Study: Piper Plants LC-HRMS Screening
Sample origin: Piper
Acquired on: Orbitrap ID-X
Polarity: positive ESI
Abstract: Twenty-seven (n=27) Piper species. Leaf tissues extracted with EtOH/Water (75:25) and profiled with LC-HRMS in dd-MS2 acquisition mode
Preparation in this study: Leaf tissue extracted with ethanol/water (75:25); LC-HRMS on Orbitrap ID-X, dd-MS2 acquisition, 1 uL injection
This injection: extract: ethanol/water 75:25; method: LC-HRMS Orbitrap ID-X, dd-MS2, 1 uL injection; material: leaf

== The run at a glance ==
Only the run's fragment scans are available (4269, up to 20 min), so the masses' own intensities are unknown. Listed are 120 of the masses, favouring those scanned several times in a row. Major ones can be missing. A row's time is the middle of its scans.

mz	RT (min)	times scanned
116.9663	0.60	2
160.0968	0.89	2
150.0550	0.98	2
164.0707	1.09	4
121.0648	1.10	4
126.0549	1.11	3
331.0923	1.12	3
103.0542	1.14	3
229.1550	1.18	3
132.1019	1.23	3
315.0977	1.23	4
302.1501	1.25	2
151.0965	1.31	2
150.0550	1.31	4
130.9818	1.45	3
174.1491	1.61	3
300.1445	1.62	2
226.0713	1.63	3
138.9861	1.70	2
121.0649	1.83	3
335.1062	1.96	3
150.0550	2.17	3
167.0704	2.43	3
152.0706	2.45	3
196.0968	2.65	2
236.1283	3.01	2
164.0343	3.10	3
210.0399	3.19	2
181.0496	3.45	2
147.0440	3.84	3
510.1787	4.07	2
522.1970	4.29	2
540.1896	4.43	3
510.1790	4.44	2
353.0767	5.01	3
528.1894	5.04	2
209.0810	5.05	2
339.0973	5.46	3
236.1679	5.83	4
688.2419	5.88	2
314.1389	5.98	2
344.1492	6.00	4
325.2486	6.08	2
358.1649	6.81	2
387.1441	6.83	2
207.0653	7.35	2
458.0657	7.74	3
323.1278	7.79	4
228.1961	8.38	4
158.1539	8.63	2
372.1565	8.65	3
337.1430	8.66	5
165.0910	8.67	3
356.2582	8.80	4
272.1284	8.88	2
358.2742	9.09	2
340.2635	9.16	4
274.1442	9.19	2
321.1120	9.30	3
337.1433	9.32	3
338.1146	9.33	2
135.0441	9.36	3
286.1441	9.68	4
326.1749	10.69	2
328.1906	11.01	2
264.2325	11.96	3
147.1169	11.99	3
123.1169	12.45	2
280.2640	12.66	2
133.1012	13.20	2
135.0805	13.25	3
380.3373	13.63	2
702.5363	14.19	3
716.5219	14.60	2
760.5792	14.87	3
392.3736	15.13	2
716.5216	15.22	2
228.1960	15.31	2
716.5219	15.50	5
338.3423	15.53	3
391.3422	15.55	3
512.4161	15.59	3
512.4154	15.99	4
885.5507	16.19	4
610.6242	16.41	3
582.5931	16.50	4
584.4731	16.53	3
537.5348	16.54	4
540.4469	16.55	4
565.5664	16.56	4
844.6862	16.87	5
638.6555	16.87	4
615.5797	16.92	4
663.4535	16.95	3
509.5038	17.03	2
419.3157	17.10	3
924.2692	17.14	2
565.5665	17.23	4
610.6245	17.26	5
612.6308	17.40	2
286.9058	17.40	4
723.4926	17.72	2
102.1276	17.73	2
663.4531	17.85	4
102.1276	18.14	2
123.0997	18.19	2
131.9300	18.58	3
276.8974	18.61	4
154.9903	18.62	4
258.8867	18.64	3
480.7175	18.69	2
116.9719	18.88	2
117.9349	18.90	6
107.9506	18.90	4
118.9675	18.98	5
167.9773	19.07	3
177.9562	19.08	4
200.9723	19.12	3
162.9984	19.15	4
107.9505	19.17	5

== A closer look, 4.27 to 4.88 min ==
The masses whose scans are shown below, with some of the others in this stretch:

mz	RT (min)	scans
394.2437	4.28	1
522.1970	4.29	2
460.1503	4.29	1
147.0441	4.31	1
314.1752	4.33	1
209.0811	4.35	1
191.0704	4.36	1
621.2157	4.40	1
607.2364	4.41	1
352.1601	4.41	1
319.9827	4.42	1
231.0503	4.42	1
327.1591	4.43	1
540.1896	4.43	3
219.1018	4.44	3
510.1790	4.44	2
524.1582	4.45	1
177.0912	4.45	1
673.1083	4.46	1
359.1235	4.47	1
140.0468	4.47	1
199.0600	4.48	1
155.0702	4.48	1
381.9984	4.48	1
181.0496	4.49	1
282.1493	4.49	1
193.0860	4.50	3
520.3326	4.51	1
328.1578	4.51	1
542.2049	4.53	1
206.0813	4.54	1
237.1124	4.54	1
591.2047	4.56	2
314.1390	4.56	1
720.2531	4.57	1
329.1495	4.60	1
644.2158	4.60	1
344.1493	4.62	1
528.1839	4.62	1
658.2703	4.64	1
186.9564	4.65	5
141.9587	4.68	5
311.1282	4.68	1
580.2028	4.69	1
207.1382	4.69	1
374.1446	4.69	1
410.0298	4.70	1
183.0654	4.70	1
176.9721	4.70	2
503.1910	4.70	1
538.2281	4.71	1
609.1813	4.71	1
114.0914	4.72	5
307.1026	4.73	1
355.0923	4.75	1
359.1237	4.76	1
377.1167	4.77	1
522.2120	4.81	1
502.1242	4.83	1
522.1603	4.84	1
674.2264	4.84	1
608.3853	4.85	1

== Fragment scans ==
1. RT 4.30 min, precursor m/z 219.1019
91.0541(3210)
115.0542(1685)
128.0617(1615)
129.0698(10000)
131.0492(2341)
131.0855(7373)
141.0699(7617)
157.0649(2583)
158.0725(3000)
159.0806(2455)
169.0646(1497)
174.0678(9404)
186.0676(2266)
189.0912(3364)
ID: Ion formula C13H15O3+; adduct and structure open.
Peak formulas, by exact mass:
  m/z 91.0541 C7H7+
  m/z 115.0542 C9H7+
  m/z 128.0617 C10H8+•
  m/z 129.0698 C10H9+ loss of C3H6O3
  m/z 131.0492 C9H7O+ loss of C4H8O2
  m/z 131.0855 C10H11+ loss of C3H4O3
  m/z 141.0699 C11H9+ loss of C2H6O3
  m/z 157.0649 C11H9O+ loss of C2H6O2
  m/z 158.0725 C11H10O+•
  m/z 159.0806 C11H11O+ loss of C2H4O2
  m/z 169.0646 C12H9O+
  m/z 174.0678 C11H10O2+•
  m/z 186.0676 C12H10O2+•
  m/z 189.0912 C12H13O2+ loss of CH2O

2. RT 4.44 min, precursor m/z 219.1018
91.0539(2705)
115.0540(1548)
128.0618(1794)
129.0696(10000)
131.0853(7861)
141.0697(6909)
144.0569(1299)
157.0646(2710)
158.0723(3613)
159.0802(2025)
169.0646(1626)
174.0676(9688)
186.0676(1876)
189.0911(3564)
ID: Ion formula C13H15O3+; adduct and structure open.
Peak formulas, by exact mass:
  m/z 91.0539 C7H7+
  m/z 115.0540 C9H7+
  m/z 128.0618 C10H8+•
  m/z 129.0696 C10H9+ loss of C3H6O3
  m/z 131.0853 C10H11+ loss of C3H4O3
  m/z 141.0697 C11H9+ loss of C2H6O3
  m/z 144.0569 C10H8O+•
  m/z 157.0646 C11H9O+ loss of C2H6O2
  m/z 158.0723 C11H10O+•
  m/z 159.0802 C11H11O+ loss of C2H4O2
  m/z 169.0646 C12H9O+
  m/z 174.0676 C11H10O2+•
  m/z 186.0676 C12H10O2+•
  m/z 189.0911 C12H13O2+ loss of CH2O

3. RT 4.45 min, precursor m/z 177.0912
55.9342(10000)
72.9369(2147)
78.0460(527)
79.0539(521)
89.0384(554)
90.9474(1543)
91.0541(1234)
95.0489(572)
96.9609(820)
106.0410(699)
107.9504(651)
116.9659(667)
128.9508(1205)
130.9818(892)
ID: Ion formula probably C11H13O2+. This spectrum alone may not be enough to confirm it. Some main peaks are unassigned, so the spectrum may be mixed.

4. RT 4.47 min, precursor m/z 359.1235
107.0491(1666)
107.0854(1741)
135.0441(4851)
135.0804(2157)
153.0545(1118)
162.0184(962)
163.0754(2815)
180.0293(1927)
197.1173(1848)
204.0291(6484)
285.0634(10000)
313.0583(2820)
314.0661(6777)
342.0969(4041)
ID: Level 4: C18H18N2O6 | [M+H]+.
Peak formulas, by exact mass:
  m/z 107.0491 C7H7O+
  m/z 107.0854 C8H11+
  m/z 135.0441 C8H7O2+
  m/z 135.0804 C9H11O+
  m/z 153.0545 C8H9O3+
  m/z 163.0754 C10H11O2+
  m/z 180.0293 C8H6NO4+
  m/z 204.0291 C10H6NO4+
  m/z 285.0634 C15H11NO5+•
  m/z 313.0583 C16H11NO6+•
  m/z 314.0661 C16H12NO6+ loss of C2H7N
  m/z 342.0969 C18H16NO6+ loss of NH3

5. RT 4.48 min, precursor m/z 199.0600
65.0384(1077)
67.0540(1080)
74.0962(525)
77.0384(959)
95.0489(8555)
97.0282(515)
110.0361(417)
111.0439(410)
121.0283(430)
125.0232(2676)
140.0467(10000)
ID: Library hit: Syringic acid; C9H10O5; [M+H]+; COc1cc(C(=O)O)cc(OC)c1O. Isomers are not excluded. Class: Benzene and substituted derivatives.
Peak formulas, by exact mass:
  m/z 65.0384 C5H5+
  m/z 67.0540 C5H7+
  m/z 77.0384 C6H5+ phenyl
  m/z 95.0489 C6H7O+
  m/z 97.0282 C5H5O2+
  m/z 111.0439 C6H7O2+ loss of C3H4O3
  m/z 121.0283 C7H5O2+ loss of C2H6O3
  m/z 125.0232 C6H5O3+ loss of C3H6O2
  m/z 140.0467 C7H8O3+•

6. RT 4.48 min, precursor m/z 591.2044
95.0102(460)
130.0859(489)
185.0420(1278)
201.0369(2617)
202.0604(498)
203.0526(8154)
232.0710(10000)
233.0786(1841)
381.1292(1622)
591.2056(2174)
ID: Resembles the [M+Na]+ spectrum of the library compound (COc1ccc(C(OC2OC(CO)C(O)C(O)C2O)C(CO)Oc2ccc(C=CCO)cc2OC)cc1O, m/z 561.1942); the precursor differs by +CH2O. (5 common, 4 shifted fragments) Formula C27H36O13, [M+Na]+. The formula is firmer than the structure.
Peak formulas, by exact mass:
  m/z 185.0420 C6H10NaO5+
  m/z 201.0369 C6H10NaO6+
  m/z 203.0526 C6H12NaO6+
  m/z 232.0710 C11H13NaO4+•
  m/z 381.1292 C20H22NaO6+
  m/z 591.2056 C27H36NaO13+ precursor

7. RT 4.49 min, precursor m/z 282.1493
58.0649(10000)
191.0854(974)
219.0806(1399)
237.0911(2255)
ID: Ion C18H20NO2+, likely [M]+ of C18H20NO2; structure open.
Peak formulas, by exact mass:
  m/z 58.0649 C3H8N+
  m/z 191.0854 C15H11+ loss of C3H9NO2
  m/z 219.0806 C16H11O+
  m/z 237.0911 C16H13O2+ loss of C2H7N
Structure candidates for C18H20NO2 [M]+, most likely first:
  C[N+]1(C)CCc2cccc3c2C1Cc1ccc(O)c(O)c1-3 (27%)
  C[N+]1(C)CCc2cc(O)c(O)c3c2C1Cc1ccccc1-3 (in silico) (5%)
  something else (68%)

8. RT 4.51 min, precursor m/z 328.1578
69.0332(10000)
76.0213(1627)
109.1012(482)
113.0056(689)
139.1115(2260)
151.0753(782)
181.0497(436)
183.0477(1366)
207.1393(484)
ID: Ion formula C16H26NO4S+; adduct and structure open. Likely class: Carboxylic acids and derivatives.
Peak formulas, by exact mass:
  m/z 69.0332 C4H5O+
  m/z 76.0213 C2H6NS+
  m/z 109.1012 C8H13+
  m/z 113.0056 C5H5OS+
  m/z 139.1115 C9H15O+
  m/z 151.0753 C9H11O2+
  m/z 181.0497 C9H9O4+
  m/z 183.0477 C9H11O2S+

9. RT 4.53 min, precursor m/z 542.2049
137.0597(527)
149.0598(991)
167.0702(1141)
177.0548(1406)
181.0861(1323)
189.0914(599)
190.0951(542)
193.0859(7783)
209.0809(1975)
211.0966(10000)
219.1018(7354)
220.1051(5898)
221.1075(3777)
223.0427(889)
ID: By mass alone: 167.0702 C9H11O3+, 137.0597 C8H9O2+. No formula scored well. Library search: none.

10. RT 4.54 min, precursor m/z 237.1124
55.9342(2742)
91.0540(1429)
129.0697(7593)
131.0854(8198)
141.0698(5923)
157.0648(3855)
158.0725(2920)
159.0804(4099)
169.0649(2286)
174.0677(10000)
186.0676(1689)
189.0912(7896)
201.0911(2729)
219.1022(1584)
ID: Ion C13H17O4+, likely [M+H]+ of C13H16O4; structure open.
Peak formulas, by exact mass:
  m/z 91.0540 C7H7+
  m/z 129.0697 C10H9+
  m/z 131.0854 C10H11+
  m/z 141.0698 C11H9+
  m/z 157.0648 C11H9O+
  m/z 158.0725 C11H10O+•
  m/z 159.0804 C11H11O+ loss of C2H6O3
  m/z 169.0649 C12H9O+
  m/z 174.0677 C11H10O2+•
  m/z 186.0676 C12H10O2+•
  m/z 189.0912 C12H13O2+ loss of CH4O2
  m/z 201.0911 C13H13O2+ loss of 2 H2O
Structure candidates for C13H16O4 [M+H]+, most likely first:
  COc1cc(C2OCC3COCC32)ccc1O (11%)
  7,7-bis(hydroxymethyl)-3-methoxy-8H-naphthalen-2-ol, COc1cc2c(cc1O)CC(CO)(CO)C=C2 (3%)
  something else (86%)

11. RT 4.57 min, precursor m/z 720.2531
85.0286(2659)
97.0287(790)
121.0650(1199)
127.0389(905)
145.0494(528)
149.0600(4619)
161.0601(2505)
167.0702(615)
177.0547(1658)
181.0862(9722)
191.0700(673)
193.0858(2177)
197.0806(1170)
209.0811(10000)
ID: By mass alone: 167.0702 C9H11O3+, 145.0494 C6H9O4+, 127.0389 C6H7O3+, 121.0650 C8H9O+, 97.0287 C5H5O2+, 85.0286 C4H5O2+. No formula scored well. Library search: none.

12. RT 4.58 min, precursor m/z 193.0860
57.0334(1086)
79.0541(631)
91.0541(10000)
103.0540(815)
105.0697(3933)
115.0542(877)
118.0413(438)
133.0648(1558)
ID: Ion formula C11H13O3+; adduct and structure open.
Peak formulas, by exact mass:
  m/z 57.0334 C3H5O+
  m/z 79.0541 C6H7+
  m/z 91.0541 C7H7+
  m/z 103.0540 C8H7+ loss of C3H6O3
  m/z 105.0697 C8H9+ loss of C3H4O3
  m/z 115.0542 C9H7+ loss of C2H6O3
  m/z 133.0648 C9H9O+ loss of C2H4O2

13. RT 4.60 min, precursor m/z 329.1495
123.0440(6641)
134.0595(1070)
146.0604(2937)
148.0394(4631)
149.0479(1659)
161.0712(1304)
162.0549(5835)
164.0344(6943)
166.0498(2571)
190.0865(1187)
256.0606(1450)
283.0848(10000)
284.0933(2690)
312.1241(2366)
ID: Ion formula C18H21N2O4+; adduct and structure open.
Peak formulas, by exact mass:
  m/z 123.0440 C7H7O2+
  m/z 134.0595 C8H8NO+
  m/z 146.0604 C9H8NO+
  m/z 148.0394 C8H6NO2+
  m/z 161.0712 C9H9N2O+
  m/z 162.0549 C9H8NO2+
  m/z 164.0344 C8H6NO3+
  m/z 166.0498 C8H8NO3+
  m/z 190.0865 C11H12NO2+
  m/z 256.0606 C14H10NO4+ loss of C4H11N

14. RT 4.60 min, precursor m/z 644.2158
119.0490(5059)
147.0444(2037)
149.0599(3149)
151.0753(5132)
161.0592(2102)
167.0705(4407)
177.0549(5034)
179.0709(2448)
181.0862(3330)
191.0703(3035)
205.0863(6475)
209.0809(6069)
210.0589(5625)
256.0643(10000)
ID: Ion formula probably C32H38NO11S+.
Peak formulas, by exact mass:
  m/z 119.0490 C8H7O+
  m/z 147.0444 C9H7O2+
  m/z 149.0599 C9H9O2+
  m/z 151.0753 C9H11O2+
  m/z 161.0592 C10H9O2+
  m/z 167.0705 C9H11O3+
  m/z 177.0549 C10H9O3+
  m/z 179.0709 C10H11O3+
  m/z 181.0862 C10H13O3+
  m/z 191.0703 C11H11O3+
  m/z 205.0863 C12H13O3+
  m/z 209.0809 C11H13O4+
  m/z 210.0589 C10H12NO2S+
  m/z 256.0643 C11H14NO4S+

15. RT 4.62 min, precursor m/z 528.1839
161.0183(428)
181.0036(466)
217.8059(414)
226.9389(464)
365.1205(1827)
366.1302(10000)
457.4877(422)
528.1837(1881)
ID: Ion formula probably C25H31NNaO10+.
Peak formulas, by exact mass:
  m/z 365.1205 C16H22NaO8+
  m/z 366.1302 C19H21NNaO5+
  m/z 528.1837 C25H31NNaO10+ precursor

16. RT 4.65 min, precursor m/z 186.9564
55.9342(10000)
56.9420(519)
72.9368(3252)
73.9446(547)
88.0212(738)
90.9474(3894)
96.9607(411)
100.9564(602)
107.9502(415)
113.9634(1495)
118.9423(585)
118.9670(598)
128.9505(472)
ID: Reads as inorganic or metal-containing ion.

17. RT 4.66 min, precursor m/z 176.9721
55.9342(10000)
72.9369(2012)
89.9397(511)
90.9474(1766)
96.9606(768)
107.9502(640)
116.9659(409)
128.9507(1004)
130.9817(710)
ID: Reads as inorganic or metal-containing ion.

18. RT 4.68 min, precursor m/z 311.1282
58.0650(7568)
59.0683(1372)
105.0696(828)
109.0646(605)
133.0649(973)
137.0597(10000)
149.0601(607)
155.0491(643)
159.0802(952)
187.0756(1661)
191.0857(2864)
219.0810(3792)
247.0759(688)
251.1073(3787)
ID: Ion C19H19O4+, likely [M+H]+ of C19H18O4; structure open.
Peak formulas, by exact mass:
  m/z 105.0696 C8H9+
  m/z 109.0646 C7H9O+
  m/z 133.0649 C9H9O+
  m/z 137.0597 C8H9O2+
  m/z 149.0601 C9H9O2+
  m/z 155.0491 C11H7O+
  m/z 159.0802 C11H11O+
  m/z 187.0756 C12H11O2+
  m/z 191.0857 C15H11+
  m/z 219.0810 C16H11O+ loss of C3H8O3

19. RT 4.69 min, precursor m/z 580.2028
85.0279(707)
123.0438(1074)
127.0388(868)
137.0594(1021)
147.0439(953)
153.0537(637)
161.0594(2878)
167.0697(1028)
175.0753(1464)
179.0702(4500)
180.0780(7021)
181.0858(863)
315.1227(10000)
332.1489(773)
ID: Ion formula C27H34NO13+; adduct and structure open.
Peak formulas, by exact mass:
  m/z 85.0279 C4H5O2+
  m/z 123.0438 C7H7O2+
  m/z 127.0388 C6H7O3+
  m/z 137.0594 C8H9O2+
  m/z 147.0439 C9H7O2+
  m/z 153.0537 C8H9O3+
  m/z 161.0594 C10H9O2+
  m/z 167.0697 C9H11O3+
  m/z 175.0753 C11H11O2+
  m/z 179.0702 C10H11O3+
  m/z 180.0780 C10H12O3+•
  m/z 181.0858 C10H13O3+
  m/z 315.1227 C18H19O5+
  m/z 332.1489 C18H22NO5+

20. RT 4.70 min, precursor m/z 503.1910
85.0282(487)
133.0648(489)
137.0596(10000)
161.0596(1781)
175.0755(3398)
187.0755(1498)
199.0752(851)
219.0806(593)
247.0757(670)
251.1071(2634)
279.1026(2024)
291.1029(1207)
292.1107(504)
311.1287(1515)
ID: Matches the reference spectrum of Dehydrodiconiferyl alcohol 4-O-beta-D-glucopyranoside. Formula C26H32O11, ion [M+H-H2O]+, structure COc1cc(C2Oc3c(OC)cc(C=CCO)cc3C2CO)ccc1OC1OC(CO)C(O)C(O)C1O. Stereochemistry is not determined. Class: 2-arylbenzofuran flavonoids.
Peak formulas, by exact mass:
  m/z 85.0282 C4H5O2+
  m/z 133.0648 C9H9O+
  m/z 137.0596 C8H9O2+
  m/z 161.0596 C10H9O2+
  m/z 175.0755 C11H11O2+
  m/z 187.0755 C12H11O2+
  m/z 199.0752 C13H11O2+
  m/z 219.0806 C16H11O+
  m/z 247.0757 C17H11O2+
  m/z 251.1071 C17H15O2+

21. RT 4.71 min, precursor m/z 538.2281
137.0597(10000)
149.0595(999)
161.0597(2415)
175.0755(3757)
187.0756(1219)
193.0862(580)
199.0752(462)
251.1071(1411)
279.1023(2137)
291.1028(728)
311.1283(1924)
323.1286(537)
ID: Comes out with scan 20, and the two masses fit one molecule, C26H32O11, as [M+H-H2O]+ there and [M+NH4]+ here. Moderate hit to Dehydrodiconiferyl alcohol 4-O-beta-D-glucopyranoside, COc1cc(C2Oc3c(OC)cc(C=CCO)cc3C2CO)ccc1OC1OC(CO)C(O)C(O)C1O; C26H32O11 as [M+NH4]+. The formula is firmer than the structure.
Peak formulas, by exact mass:
  m/z 137.0597 C8H9O2+
  m/z 149.0595 C9H9O2+
  m/z 161.0597 C10H9O2+
  m/z 175.0755 C11H11O2+
  m/z 187.0756 C12H11O2+
  m/z 193.0862 C11H13O3+
  m/z 199.0752 C13H11O2+
  m/z 251.1071 C17H15O2+
  m/z 311.1283 C19H19O4+

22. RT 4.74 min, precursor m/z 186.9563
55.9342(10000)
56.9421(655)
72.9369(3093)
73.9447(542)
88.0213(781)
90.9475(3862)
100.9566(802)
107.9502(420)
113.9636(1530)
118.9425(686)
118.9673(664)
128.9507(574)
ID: Reads as inorganic or metal-containing ion.

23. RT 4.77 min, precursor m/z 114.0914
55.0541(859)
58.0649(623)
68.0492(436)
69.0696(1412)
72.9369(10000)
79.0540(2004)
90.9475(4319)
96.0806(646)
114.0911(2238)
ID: Ion formula probably C6H12NO+. Some main peaks are unassigned, so the spectrum may be mixed.

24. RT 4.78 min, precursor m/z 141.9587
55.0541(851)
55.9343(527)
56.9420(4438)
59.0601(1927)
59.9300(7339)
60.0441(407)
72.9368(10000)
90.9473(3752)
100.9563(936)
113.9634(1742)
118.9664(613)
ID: Reads as inorganic or metal-containing ion.

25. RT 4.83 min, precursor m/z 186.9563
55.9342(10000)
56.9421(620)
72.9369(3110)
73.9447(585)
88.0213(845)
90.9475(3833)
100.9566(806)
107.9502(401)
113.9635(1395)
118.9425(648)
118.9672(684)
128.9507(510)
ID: Reads as inorganic or metal-containing ion.

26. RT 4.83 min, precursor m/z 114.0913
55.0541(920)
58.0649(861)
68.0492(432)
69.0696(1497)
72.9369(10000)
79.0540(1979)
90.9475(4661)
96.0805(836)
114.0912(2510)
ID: Ion formula C6H12NO+; adduct and structure open. Some main peaks are unassigned, so the spectrum may be mixed.

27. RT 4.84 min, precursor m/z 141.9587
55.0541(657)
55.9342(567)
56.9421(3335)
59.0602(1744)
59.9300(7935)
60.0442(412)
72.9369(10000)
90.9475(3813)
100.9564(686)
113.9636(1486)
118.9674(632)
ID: Reads as inorganic or metal-containing ion.

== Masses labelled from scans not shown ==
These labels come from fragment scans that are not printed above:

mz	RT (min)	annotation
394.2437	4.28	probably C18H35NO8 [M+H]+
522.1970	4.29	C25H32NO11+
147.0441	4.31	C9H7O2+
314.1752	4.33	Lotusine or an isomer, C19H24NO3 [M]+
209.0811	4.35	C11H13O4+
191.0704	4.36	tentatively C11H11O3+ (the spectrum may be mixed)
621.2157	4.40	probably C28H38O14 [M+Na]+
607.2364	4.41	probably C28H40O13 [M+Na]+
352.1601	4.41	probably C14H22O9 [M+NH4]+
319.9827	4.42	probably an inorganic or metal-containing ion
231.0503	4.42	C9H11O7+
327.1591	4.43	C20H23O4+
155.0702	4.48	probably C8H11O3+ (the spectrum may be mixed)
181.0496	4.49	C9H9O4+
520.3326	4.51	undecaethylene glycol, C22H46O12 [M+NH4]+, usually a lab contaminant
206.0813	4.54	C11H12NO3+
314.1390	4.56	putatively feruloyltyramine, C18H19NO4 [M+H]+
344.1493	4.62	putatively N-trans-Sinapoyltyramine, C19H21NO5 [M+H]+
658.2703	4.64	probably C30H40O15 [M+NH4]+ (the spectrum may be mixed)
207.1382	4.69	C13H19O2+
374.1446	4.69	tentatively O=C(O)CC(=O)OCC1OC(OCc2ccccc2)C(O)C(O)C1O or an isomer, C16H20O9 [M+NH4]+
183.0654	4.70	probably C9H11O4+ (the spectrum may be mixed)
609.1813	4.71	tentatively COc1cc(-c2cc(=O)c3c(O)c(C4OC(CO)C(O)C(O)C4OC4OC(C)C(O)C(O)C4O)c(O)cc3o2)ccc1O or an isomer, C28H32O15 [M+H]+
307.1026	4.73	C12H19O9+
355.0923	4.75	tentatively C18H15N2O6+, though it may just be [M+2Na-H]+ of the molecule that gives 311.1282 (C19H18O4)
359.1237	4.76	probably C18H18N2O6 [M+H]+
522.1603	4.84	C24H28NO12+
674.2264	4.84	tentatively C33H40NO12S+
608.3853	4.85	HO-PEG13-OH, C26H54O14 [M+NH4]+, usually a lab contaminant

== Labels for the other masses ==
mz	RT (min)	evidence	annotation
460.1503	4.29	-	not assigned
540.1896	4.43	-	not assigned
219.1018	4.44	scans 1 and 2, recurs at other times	C13H15O3+ (perhaps background, or a peak's tail)
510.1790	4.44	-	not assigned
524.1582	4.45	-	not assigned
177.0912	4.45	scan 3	tentatively C11H13O2+ (the spectrum may be mixed)
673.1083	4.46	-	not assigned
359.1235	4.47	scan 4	probably C18H18N2O6 [M+H]+
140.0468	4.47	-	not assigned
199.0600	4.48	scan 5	putatively Syringic acid, C9H10O5 [M+H]+
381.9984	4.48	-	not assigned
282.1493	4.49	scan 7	probably C18H20NO2 [M]+
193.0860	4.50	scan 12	C11H13O3+
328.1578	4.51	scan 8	C16H26NO4S+
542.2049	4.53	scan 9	not assigned
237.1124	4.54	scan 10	probably C13H16O4 [M+H]+
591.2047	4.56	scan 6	probably C27H36O13 [M+Na]+
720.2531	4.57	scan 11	not assigned
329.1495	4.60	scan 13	C18H21N2O4+
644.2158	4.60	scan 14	tentatively C32H38NO11S+
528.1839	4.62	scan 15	tentatively C25H31NNaO10+
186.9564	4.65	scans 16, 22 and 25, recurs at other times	probably an inorganic or metal-containing ion (perhaps background, or a peak's tail)
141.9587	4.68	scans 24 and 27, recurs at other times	probably an inorganic or metal-containing ion (perhaps background, or a peak's tail)
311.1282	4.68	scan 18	probably C19H18O4 [M+H]+
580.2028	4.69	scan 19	C27H34NO13+
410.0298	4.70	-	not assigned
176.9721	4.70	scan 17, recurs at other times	probably an inorganic or metal-containing ion (perhaps background, or a peak's tail)
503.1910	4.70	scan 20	putatively Dehydrodiconiferyl alcohol 4-O-beta-D-glucopyranoside or an isomer, C26H32O11 [M+H-H2O]+
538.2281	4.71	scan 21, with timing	probably [M+NH4]+ of the molecule that gives 503.1910 (C26H32O11)
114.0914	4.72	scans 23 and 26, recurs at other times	tentatively C6H12NO+ (the spectrum may be mixed) (perhaps background, or a peak's tail)
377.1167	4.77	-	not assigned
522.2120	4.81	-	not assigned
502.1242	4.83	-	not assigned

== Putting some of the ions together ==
- At 4.70 min, 2 masses probably come from one molecule, putatively Dehydrodiconiferyl alcohol 4-O-beta-D-glucopyranoside or an isomer (C26H32O11): 503.1910 [M+H-H2O]+ and 538.2281 [M+NH4]+.